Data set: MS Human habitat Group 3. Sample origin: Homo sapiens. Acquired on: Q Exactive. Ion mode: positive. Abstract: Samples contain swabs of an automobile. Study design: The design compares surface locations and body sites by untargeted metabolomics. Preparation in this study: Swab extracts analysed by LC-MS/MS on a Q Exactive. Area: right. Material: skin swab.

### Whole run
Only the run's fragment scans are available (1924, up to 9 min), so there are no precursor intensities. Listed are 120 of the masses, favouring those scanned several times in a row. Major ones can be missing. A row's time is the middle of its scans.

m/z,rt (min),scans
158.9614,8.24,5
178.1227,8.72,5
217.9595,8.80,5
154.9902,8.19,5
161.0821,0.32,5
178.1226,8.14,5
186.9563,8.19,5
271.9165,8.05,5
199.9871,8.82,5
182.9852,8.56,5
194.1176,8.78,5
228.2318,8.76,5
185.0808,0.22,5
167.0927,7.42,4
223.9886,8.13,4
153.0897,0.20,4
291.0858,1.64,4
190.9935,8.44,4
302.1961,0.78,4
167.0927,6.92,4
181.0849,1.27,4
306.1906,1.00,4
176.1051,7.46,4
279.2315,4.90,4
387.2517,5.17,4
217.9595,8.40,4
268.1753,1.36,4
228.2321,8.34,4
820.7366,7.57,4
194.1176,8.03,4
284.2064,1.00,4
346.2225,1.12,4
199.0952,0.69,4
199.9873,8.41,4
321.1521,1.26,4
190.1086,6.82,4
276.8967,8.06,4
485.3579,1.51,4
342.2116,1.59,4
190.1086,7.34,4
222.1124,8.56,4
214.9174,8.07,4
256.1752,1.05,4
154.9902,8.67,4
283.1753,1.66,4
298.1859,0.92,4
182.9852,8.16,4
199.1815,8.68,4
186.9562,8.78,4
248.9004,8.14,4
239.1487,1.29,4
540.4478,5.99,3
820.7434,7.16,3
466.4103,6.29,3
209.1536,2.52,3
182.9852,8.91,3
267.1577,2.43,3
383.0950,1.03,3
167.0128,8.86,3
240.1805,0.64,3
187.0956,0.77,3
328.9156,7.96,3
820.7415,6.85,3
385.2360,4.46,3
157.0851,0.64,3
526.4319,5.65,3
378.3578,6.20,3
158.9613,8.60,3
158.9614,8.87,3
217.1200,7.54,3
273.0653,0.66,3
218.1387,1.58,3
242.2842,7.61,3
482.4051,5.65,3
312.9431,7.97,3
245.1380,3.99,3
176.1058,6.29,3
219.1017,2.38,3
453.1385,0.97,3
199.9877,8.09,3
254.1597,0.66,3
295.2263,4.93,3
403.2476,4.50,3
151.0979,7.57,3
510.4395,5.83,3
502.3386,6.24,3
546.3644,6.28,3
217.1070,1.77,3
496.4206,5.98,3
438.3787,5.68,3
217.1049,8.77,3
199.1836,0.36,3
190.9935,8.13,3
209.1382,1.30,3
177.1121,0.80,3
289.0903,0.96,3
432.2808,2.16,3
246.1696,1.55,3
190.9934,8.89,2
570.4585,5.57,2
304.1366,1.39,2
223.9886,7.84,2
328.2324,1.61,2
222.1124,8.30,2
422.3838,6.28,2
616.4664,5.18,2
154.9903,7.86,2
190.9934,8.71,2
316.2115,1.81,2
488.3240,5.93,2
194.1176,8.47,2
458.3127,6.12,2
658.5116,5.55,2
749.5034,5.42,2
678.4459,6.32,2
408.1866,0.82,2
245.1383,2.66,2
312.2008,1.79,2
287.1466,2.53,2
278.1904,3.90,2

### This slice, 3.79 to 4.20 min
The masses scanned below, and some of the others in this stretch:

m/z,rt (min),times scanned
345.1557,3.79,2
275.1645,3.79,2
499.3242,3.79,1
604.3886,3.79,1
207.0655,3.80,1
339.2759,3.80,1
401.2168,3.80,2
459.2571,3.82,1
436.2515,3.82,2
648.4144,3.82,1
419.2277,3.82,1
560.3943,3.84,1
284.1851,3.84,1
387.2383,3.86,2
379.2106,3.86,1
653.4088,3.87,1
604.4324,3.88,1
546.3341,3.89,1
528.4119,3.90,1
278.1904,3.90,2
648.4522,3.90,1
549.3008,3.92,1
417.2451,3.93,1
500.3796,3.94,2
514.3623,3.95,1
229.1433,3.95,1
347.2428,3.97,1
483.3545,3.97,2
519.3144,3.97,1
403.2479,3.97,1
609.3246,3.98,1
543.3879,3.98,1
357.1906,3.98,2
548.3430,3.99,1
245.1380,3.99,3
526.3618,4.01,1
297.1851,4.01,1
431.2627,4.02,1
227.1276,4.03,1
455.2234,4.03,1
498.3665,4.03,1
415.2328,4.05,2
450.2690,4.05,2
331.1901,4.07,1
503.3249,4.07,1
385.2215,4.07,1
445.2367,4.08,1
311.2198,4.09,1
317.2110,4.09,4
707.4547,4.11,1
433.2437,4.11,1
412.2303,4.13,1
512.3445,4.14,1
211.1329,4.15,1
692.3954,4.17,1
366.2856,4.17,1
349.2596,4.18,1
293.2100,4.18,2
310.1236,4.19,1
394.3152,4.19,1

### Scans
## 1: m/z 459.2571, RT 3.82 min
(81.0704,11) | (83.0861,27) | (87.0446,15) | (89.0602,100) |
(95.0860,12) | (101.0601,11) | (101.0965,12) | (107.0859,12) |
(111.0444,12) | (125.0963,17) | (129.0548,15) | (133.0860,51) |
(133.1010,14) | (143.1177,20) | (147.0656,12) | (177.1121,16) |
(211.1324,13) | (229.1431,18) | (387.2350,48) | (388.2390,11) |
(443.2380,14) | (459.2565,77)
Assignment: By mass alone: 125.0963 C8H13O+, 111.0444 C6H7O2+, 107.0859 C8H11+, 101.0965 C6H13O+, 101.0601 C5H9O2+, 95.0860 C7H11+, 89.0602 C4H9O2+, 87.0446 C4H7O2+, 83.0861 C6H11+, 81.0704 C6H9+. Commonly read as 89.0602 (polyethylene glycol unit), though other structures fit.

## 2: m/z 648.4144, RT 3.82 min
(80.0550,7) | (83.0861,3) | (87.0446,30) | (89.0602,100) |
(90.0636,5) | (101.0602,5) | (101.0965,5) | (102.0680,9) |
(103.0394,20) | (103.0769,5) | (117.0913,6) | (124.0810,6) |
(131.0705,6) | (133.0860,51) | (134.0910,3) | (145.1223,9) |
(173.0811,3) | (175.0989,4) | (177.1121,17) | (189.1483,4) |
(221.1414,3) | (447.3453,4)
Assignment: Likely formula C29H58O14 ([M+NH4]+, ion C29H62NO14+). Confidence 0.89.
Candidates for C29H58O14 [M+NH4]+, with the chance of each:
- COC(=O)CCOCCOCCOCCOCCOCCOCCOCCOCCOCCOCCOCCOC(C)C 0.24
- C=CCOCCOCCOCCOCCOCCOCCOCCOCCOCCOCCOCCOCCOCCO 0.20
- CC(C)(C)OC(=O)CCOCCOCCOCCOCCOCCOCCOCCOCCOCCOCCOCCO 0.07
- none of these 0.49
Peak assignments:
- 145.1223: C8H17O2+
- 131.0705: C6H11O3+
- 117.0913: C6H13O2+
- 103.0394: C4H7O3+
- 101.0965: C6H13O+
- 101.0602: C5H9O2+
- 89.0602: C4H9O2+
- 87.0446: C4H7O2+

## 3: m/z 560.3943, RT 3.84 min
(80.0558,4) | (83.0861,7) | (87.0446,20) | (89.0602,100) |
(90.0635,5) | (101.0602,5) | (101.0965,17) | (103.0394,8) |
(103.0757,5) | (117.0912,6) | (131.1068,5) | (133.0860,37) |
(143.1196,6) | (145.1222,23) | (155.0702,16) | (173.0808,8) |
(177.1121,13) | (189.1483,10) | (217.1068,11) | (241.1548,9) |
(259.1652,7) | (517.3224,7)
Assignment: By mass alone: 117.0912 C6H13O2+, 103.0394 C4H7O3+, 101.0965 C6H13O+, 101.0602 C5H9O2+, 89.0602 C4H9O2+, 87.0446 C4H7O2+, 83.0861 C6H11+. Commonly read as 89.0602 (polyethylene glycol unit), though other structures fit.

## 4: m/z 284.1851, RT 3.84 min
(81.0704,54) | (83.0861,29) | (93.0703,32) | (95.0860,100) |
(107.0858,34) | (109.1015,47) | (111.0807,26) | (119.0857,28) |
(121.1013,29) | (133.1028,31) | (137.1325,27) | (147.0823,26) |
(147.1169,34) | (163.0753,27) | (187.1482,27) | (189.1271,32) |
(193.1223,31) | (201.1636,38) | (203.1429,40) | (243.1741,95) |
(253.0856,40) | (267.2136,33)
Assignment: Likely formula C15H22O4 ([M+NH4]+, ion C15H26NO4+). Confidence 0.96.
Peak assignments:
- 203.1429: C14H19O+
- 193.1223: C12H17O2+ (loss of C3H9NO2)
- 189.1271: C13H17O+
- 187.1482: C14H19+
- 147.1169: C11H15+ (loss of C4H11NO4)
- 137.1325: C10H17+ (loss of C5H9NO4)
- 121.1013: C9H13+ (loss of C6H13NO4)
- 119.0857: C9H11+ (loss of C6H15NO4)
- 111.0807: C7H11O+ (loss of C8H15NO3)
- 109.1015: C8H13+ (loss of C7H13NO4)
- 107.0858: C8H11+ (loss of C7H15NO4)
- 95.0860: C7H11+ (loss of C8H15NO4)
- 93.0703: C7H9+ (loss of C8H17NO4)
- 83.0861: C6H11+
- 81.0704: C6H9+

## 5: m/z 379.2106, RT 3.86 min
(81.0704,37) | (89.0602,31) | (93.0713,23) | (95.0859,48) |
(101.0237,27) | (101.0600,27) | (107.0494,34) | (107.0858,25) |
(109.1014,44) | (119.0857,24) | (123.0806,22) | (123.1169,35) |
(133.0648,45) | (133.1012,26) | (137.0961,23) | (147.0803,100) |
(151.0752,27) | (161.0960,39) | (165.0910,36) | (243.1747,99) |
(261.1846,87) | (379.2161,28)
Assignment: Likely formula C21H30O6 ([M+H]+, ion C21H31O6+). Confidence 0.85.
Peak assignments:
- 379.2161: C21H31O6+ precursor
- 261.1846: C17H25O2+ (loss of C4H6O4)
- 243.1747: C17H23O+ (loss of C4H8O5)
- 165.0910: C10H13O2+
- 161.0960: C11H13O+
- 151.0752: C9H11O2+
- 147.0803: C10H11O+
- 137.0961: C9H13O+
- 133.0648: C9H9O+
- 123.1169: C9H15+
- 123.0806: C8H11O+
- 119.0857: C9H11+
- 109.1014: C8H13+
- 107.0858: C8H11+
- 107.0494: C7H7O+
- 101.0600: C5H9O2+
- 101.0237: C4H5O3+
- 95.0859: C7H11+
- 81.0704: C6H9+

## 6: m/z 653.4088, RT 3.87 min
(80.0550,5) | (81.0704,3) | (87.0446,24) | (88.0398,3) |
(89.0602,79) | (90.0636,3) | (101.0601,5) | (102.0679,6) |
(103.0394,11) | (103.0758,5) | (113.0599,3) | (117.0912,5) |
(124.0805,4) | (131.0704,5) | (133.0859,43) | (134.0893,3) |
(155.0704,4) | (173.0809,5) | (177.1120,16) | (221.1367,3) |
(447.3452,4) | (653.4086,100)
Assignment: By mass alone: 117.0912 C6H13O2+, 103.0758 C5H11O2+, 103.0394 C4H7O3+, 101.0601 C5H9O2+, 89.0602 C4H9O2+, 87.0446 C4H7O2+. Commonly read as 89.0602 (polyethylene glycol unit), though other structures fit.

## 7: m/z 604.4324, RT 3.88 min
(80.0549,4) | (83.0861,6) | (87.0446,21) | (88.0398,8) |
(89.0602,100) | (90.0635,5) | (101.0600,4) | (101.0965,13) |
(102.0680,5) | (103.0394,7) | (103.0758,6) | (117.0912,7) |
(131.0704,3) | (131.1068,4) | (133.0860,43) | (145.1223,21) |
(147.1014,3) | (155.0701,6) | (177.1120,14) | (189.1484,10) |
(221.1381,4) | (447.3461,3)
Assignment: Ranked ion formulas (unconfirmed): C32H63NO7P+ 0.54. Top candidate: [M+H]+ of C32H62NO7P. Under C32H63NO7P+: peaks explained: 189.1484 C10H21O3+, 155.0701 C8H11O3+, 145.1223 C8H17O2+, 131.1068 C7H15O2+, 117.0912 C6H13O2+, 103.0758 C5H11O2+, 103.0394 C4H7O3+, 101.0965 C6H13O+, 101.0600 C5H9O2+, 88.0398 C3H6NO2+, 87.0446 C4H7O2+, 83.0861 C6H11+.

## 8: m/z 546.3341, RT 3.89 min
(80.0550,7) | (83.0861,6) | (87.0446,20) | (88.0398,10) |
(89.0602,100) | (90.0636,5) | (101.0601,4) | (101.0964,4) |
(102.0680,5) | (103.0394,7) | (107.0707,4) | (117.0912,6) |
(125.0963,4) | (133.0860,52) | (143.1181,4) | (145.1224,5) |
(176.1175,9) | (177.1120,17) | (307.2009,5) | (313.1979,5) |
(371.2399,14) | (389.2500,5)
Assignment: By mass alone: 117.0912 C6H13O2+, 103.0394 C4H7O3+, 89.0602 C4H9O2+, 88.0398 C3H6NO2+, 87.0446 C4H7O2+, 83.0861 C6H11+. Commonly read as 89.0602 (polyethylene glycol unit), though other structures fit.

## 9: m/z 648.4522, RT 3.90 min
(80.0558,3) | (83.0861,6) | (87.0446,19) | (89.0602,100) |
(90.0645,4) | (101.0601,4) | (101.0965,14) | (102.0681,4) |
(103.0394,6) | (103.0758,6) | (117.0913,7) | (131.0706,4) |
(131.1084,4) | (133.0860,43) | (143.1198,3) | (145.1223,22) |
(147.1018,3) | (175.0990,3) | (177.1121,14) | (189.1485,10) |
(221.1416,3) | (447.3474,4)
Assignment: Tentative composition C30H66NO13+. Confidence 0.59.
Peak assignments:
- 189.1485: C10H21O3+
- 145.1223: C8H17O2+
- 117.0913: C6H13O2+
- 103.0758: C5H11O2+
- 103.0394: C4H7O3+
- 101.0965: C6H13O+
- 101.0601: C5H9O2+
- 89.0602: C4H9O2+
- 87.0446: C4H7O2+
- 83.0861: C6H11+

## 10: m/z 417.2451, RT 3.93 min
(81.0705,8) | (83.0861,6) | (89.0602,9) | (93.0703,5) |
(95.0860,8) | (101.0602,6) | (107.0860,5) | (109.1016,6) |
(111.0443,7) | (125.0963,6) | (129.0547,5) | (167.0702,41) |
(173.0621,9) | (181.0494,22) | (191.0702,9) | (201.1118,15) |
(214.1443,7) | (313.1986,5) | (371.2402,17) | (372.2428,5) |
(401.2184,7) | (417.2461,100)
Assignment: Tentative composition C19H38NaO8+. This ion alone may not settle the call. Confidence 0.64.
Peak assignments:
- 417.2461: C19H38NaO8+ precursor
- 371.2402: C18H36NaO6+ (loss of CH2O2)
- 313.1986: C15H30NaO5+ (loss of C4H8O3)
- 201.1118: C10H17O4+
- 191.0702: C11H11O3+
- 181.0494: C9H9O4+
- 167.0702: C9H11O3+
- 129.0547: C6H9O3+
- 125.0963: C8H13O+
- 111.0443: C6H7O2+
- 109.1016: C8H13+
- 107.0860: C8H11+
- 101.0602: C5H9O2+
- 95.0860: C7H11+
- 93.0703: C7H9+
- 89.0602: C4H9O2+
- 83.0861: C6H11+
- 81.0705: C6H9+

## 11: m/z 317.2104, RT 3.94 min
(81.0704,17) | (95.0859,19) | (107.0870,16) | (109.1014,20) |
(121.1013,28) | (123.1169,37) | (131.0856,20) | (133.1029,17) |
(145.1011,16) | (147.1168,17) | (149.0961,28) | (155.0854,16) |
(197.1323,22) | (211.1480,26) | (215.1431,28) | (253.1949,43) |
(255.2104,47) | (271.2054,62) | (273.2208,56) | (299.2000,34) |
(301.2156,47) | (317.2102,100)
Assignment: Ion formula C20H29O3+; adduct and structure open. Confidence 1.00. Likely class: Prenol lipids.
Peak assignments:
- 317.2102: C20H29O3+ precursor
- 299.2000: C20H27O2+ (loss of H2O)
- 273.2208: C19H29O+ (loss of CO2)
- 271.2054: C19H27O+ (loss of CH2O2)
- 255.2104: C19H27+ (loss of CH2O3)
- 253.1949: C19H25+ (loss of CH2O2 + H2O)
- 215.1431: C15H19O+ (loss of C5H10O2)
- 211.1480: C16H19+ (loss of C4H10O3)
- 197.1323: C15H17+ (loss of C5H12O3)
- 155.0854: C12H11+ (loss of C8H18O3)
- 149.0961: C10H13O+ (loss of C10H16O2)
- 147.1168: C11H15+ (loss of C9H14O3)
- 145.1011: C11H13+ (loss of C9H16O3)
- 131.0856: C10H11+ (loss of C10H18O3)
- 123.1169: C9H15+ (loss of C11H14O3)
- 121.1013: C9H13+ (loss of C11H16O3)
- 109.1014: C8H13+
- 95.0859: C7H11+
- 81.0704: C6H9+

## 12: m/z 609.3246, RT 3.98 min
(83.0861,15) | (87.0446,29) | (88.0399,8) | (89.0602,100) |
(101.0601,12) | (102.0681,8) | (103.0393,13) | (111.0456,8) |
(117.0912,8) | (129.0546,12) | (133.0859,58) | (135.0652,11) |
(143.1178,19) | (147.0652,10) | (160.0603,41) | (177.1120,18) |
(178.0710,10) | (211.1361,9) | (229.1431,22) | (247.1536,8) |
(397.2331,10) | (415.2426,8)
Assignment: By mass alone: 117.0912 C6H13O2+, 103.0393 C4H7O3+, 101.0601 C5H9O2+, 89.0602 C4H9O2+, 88.0399 C3H6NO2+, 87.0446 C4H7O2+, 83.0861 C6H11+. Commonly read as 89.0602 (polyethylene glycol unit), though other structures fit.

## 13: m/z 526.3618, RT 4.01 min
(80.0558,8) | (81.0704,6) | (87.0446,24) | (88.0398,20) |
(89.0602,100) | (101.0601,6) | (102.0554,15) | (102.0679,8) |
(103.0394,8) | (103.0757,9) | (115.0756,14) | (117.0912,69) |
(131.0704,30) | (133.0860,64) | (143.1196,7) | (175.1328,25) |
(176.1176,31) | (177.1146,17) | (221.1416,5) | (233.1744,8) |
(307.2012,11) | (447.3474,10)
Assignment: By mass alone: 117.0912 C6H13O2+, 115.0756 C6H11O2+, 103.0757 C5H11O2+, 103.0394 C4H7O3+, 102.0554 C4H8NO2+, 101.0601 C5H9O2+, 89.0602 C4H9O2+, 88.0398 C3H6NO2+, 87.0446 C4H7O2+, 81.0704 C6H9+. Commonly read as 89.0602 (polyethylene glycol unit), though other structures fit.

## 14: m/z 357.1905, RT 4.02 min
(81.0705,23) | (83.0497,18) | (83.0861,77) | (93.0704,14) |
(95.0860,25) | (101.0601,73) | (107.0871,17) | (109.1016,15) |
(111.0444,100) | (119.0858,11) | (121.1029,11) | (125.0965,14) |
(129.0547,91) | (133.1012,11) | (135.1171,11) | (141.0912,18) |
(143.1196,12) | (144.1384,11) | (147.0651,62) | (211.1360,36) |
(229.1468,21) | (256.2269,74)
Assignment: Ion formula C18H29O7+; adduct and structure open. A better scan would help confirm this. Confidence 0.92.
Peak assignments:
- 147.0651: C6H11O4+
- 141.0912: C8H13O2+
- 135.1171: C10H15+
- 129.0547: C6H9O3+
- 125.0965: C8H13O+
- 119.0858: C9H11+
- 111.0444: C6H7O2+
- 109.1016: C8H13+
- 101.0601: C5H9O2+
- 95.0860: C7H11+
- 93.0704: C7H9+
- 83.0861: C6H11+
- 83.0497: C5H7O+
- 81.0705: C6H9+

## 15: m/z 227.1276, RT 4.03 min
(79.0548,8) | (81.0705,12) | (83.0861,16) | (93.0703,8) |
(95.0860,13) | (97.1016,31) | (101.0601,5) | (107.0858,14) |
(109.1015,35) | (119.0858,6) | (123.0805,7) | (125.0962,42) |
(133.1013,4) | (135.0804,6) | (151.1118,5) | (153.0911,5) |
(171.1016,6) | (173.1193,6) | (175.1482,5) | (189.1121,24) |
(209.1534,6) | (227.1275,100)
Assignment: Ion formula C12H19O4+; adduct and structure open. Possibly formed in the source. Confidence 0.99.
Peak assignments:
- 227.1275: C12H19O4+ precursor
- 189.1121: C9H17O4+ (loss of C3H2)
- 171.1016: C9H15O3+ (loss of C3H4O)
- 153.0911: C9H13O2+ (loss of C3H6O2)
- 151.1118: C10H15O+ (loss of C2H4O3)
- 135.0804: C9H11O+ (loss of C3H8O3)
- 125.0962: C8H13O+ (loss of C4H6O3)
- 123.0805: C8H11O+ (loss of C4H8O3)
- 119.0858: C9H11+ (loss of C3H8O4)
- 109.1015: C8H13+ (loss of C4H6O4)
- 107.0858: C8H11+ (loss of C4H8O4)
- 101.0601: C5H9O2+ (loss of C7H10O2)
- 97.1016: C7H13+ (loss of C5H6O4)
- 95.0860: C7H11+ (loss of C5H8O4)
- 93.0703: C7H9+ (loss of C5H10O4)
- 83.0861: C6H11+ (loss of C6H8O4)
- 81.0705: C6H9+ (loss of C6H10O4)
- 79.0548: C6H7+ (loss of C6H12O4)

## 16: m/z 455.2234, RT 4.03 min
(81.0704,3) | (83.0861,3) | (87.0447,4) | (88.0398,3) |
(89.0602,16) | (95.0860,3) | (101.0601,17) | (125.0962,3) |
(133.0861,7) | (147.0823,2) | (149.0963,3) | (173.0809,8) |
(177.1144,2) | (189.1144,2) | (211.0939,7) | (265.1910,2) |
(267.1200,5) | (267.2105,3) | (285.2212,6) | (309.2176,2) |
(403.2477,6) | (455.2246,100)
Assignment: Tentative composition C21H36NaO9+.
Peak assignments:
- 455.2246: C21H36NaO9+ precursor
- 285.2212: C20H29O+
- 267.2105: C20H27+
- 267.1200: C12H20NaO5+ (loss of C9H16O4)
- 211.0939: C9H16NaO4+
- 173.0809: C8H13O4+
- 149.0963: C10H13O+
- 125.0962: C8H13O+
- 101.0601: C5H9O2+
- 95.0860: C7H11+
- 89.0602: C4H9O2+
- 87.0447: C4H7O2+
- 83.0861: C6H11+
- 81.0704: C6H9+

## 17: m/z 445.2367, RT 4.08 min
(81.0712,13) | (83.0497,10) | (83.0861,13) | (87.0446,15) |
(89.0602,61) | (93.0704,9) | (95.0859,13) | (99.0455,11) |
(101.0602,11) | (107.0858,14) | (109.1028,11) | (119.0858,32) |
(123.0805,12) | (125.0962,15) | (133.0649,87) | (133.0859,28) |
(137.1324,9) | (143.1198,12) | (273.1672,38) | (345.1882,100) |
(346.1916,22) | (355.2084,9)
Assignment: By mass alone: 137.1324 C10H17+, 119.0858 C9H11+, 107.0858 C8H11+, 101.0602 C5H9O2+, 95.0859 C7H11+, 93.0704 C7H9+, 89.0602 C4H9O2+, 87.0446 C4H7O2+, 83.0861 C6H11+, 83.0497 C5H7O+. Commonly read as 89.0602 (polyethylene glycol unit), though other structures fit.

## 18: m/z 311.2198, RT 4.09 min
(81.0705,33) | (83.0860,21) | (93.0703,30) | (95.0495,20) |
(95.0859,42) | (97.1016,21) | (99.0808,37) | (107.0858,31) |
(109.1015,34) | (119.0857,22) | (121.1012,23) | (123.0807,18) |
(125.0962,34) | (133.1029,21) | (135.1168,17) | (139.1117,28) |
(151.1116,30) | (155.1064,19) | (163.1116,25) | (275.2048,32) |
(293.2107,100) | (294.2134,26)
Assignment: Ion formula C18H31O4+; adduct and structure open. Confidence 1.00.
Peak assignments:
- 293.2107: C18H29O3+ (loss of H2O)
- 163.1116: C11H15O+ (loss of C7H16O3)
- 155.1064: C9H15O2+ (loss of C9H16O2)
- 151.1116: C10H15O+ (loss of C8H16O3)
- 139.1117: C9H15O+ (loss of C9H16O3)
- 135.1168: C10H15+ (loss of C8H16O4)
- 125.0962: C8H13O+ (loss of C10H18O3)
- 123.0807: C8H11O+ (loss of C10H20O3)
- 121.1012: C9H13+ (loss of C9H18O4)
- 119.0857: C9H11+ (loss of C9H20O4)
- 109.1015: C8H13+
- 107.0858: C8H11+
- 99.0808: C6H11O+
- 97.1016: C7H13+
- 95.0859: C7H11+
- 95.0495: C6H7O+
- 93.0703: C7H9+
- 83.0860: C6H11+
- 81.0705: C6H9+

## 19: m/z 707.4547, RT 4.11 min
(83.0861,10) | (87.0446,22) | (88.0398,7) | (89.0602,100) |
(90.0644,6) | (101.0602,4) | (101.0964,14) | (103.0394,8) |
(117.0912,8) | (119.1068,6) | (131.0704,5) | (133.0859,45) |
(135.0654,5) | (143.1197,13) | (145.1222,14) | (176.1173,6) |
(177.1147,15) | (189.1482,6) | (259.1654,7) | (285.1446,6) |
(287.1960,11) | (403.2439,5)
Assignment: By mass alone: 119.1068 C6H15O2+, 117.0912 C6H13O2+, 103.0394 C4H7O3+, 101.0964 C6H13O+, 89.0602 C4H9O2+, 88.0398 C3H6NO2+, 87.0446 C4H7O2+, 83.0861 C6H11+. Commonly read as 89.0602 (polyethylene glycol unit), though other structures fit.

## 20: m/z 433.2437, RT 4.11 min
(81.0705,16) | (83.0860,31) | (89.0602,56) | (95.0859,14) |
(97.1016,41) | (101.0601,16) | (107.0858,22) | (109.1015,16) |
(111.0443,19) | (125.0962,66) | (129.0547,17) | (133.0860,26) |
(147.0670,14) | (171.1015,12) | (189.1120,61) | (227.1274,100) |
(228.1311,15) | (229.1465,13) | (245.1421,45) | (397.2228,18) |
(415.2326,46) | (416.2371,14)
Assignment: Tentative composition C21H37O9+.
Peak assignments:
- 415.2326: C21H35O8+ (loss of H2O)
- 397.2228: C21H33O7+ (loss of 2 H2O)
- 227.1274: C12H19O4+
- 189.1120: C9H17O4+
- 171.1015: C9H15O3+
- 129.0547: C6H9O3+
- 125.0962: C8H13O+
- 111.0443: C6H7O2+
- 109.1015: C8H13+
- 107.0858: C8H11+
- 101.0601: C5H9O2+
- 97.1016: C7H13+
- 95.0859: C7H11+
- 89.0602: C4H9O2+
- 83.0860: C6H11+
- 81.0705: C6H9+

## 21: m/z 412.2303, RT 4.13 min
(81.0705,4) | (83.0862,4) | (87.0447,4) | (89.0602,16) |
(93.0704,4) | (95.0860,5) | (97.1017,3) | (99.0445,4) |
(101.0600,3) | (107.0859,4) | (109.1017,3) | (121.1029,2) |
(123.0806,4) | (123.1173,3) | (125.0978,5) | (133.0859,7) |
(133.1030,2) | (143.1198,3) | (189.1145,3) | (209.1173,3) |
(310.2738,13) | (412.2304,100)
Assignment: By mass alone: 123.1173 C9H15+, 123.0806 C8H11O+, 109.1017 C8H13+, 107.0859 C8H11+, 101.0600 C5H9O2+, 99.0445 C5H7O2+, 97.1017 C7H13+, 95.0860 C7H11+, 93.0704 C7H9+, 89.0602 C4H9O2+, 87.0447 C4H7O2+, 83.0862 C6H11+, 81.0705 C6H9+. Commonly read as 89.0602 (polyethylene glycol unit), though other structures fit.

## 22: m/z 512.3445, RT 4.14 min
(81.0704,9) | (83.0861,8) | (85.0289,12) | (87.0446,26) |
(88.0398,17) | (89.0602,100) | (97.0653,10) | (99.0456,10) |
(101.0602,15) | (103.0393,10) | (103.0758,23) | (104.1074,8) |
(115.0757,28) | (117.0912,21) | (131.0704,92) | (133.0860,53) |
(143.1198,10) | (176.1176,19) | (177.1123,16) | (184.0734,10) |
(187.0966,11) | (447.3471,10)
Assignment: By mass alone: 117.0912 C6H13O2+, 115.0757 C6H11O2+, 104.1074 C5H14NO+, 103.0758 C5H11O2+, 103.0393 C4H7O3+, 101.0602 C5H9O2+, 97.0653 C6H9O+, 89.0602 C4H9O2+, 88.0398 C3H6NO2+, 87.0446 C4H7O2+, 85.0289 C4H5O2+, 83.0861 C6H11+, 81.0704 C6H9+. Commonly read as 89.0602 (polyethylene glycol unit), though other structures fit. Ranked ion formulas (unconfirmed): C24H50NO10+ 0.08.

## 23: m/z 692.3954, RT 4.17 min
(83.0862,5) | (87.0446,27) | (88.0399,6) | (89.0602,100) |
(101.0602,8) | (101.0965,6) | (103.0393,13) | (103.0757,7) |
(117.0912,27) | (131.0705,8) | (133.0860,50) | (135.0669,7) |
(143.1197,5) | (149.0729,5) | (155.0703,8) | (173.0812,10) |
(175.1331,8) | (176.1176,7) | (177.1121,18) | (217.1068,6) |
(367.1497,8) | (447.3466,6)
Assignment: By mass alone: 131.0705 C6H11O3+, 117.0912 C6H13O2+, 103.0757 C5H11O2+, 103.0393 C4H7O3+, 101.0965 C6H13O+, 101.0602 C5H9O2+, 89.0602 C4H9O2+, 88.0399 C3H6NO2+, 87.0446 C4H7O2+, 83.0862 C6H11+. Commonly read as 89.0602 (polyethylene glycol unit), though other structures fit.

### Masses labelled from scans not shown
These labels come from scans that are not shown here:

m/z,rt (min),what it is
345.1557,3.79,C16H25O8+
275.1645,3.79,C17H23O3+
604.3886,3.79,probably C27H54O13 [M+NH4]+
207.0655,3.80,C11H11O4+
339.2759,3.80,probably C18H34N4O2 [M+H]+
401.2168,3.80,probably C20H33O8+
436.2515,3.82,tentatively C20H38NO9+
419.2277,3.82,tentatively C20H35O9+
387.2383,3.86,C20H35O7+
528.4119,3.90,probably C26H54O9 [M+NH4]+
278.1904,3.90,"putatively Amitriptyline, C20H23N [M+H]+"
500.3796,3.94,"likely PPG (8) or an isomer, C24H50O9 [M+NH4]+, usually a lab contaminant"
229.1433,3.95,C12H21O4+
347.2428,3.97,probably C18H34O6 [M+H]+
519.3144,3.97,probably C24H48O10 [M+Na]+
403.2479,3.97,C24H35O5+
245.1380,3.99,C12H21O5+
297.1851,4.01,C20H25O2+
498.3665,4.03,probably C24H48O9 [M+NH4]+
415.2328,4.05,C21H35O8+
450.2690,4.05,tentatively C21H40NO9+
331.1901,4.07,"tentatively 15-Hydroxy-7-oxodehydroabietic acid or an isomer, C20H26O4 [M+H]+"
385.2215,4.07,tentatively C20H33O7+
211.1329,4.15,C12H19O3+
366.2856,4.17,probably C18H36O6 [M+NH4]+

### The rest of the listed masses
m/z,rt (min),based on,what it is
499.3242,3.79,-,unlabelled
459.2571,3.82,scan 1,unlabelled
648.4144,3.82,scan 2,probably C29H58O14 [M+NH4]+
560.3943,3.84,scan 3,unlabelled
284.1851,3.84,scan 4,probably C15H22O4 [M+NH4]+
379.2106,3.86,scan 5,probably C21H30O6 [M+H]+
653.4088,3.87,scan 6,unlabelled
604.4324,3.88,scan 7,unlabelled
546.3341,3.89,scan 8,unlabelled
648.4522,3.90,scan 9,tentatively C30H66NO13+
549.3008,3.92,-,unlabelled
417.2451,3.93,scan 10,tentatively C19H38NaO8+
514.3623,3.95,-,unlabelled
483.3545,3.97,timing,"probably [M+H]+ of the molecule that gives 500.3796 (likely PPG (8) or an isomer), usually a lab contaminant"
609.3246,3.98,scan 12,unlabelled
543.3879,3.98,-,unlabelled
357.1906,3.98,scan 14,probably C18H29O7+
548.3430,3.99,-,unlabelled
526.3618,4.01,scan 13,unlabelled
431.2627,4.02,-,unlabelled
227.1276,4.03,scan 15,C12H19O4+
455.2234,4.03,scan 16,tentatively C21H36NaO9+
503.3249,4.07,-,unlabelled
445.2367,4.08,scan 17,unlabelled
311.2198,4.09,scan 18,C18H31O4+
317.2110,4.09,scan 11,C20H29O3+
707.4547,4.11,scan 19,unlabelled
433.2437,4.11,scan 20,tentatively C21H37O9+
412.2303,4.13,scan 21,unlabelled
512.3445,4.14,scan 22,unlabelled
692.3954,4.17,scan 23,unlabelled
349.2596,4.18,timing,probably [M+H]+ of the molecule that gives 366.2856 (C18H36O6)
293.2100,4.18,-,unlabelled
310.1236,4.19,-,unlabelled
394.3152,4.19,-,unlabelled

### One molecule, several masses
- At 3.94 min, 2 masses probably come from one molecule, likely PPG (8) or an isomer (C24H50O9), usually a lab contaminant: 500.3796 [M+NH4]+ and 483.3545 [M+H]+.
- At 4.17 min, 2 masses probably come from one molecule, C18H36O6: 366.2856 [M+NH4]+ and 349.2596 [M+H]+.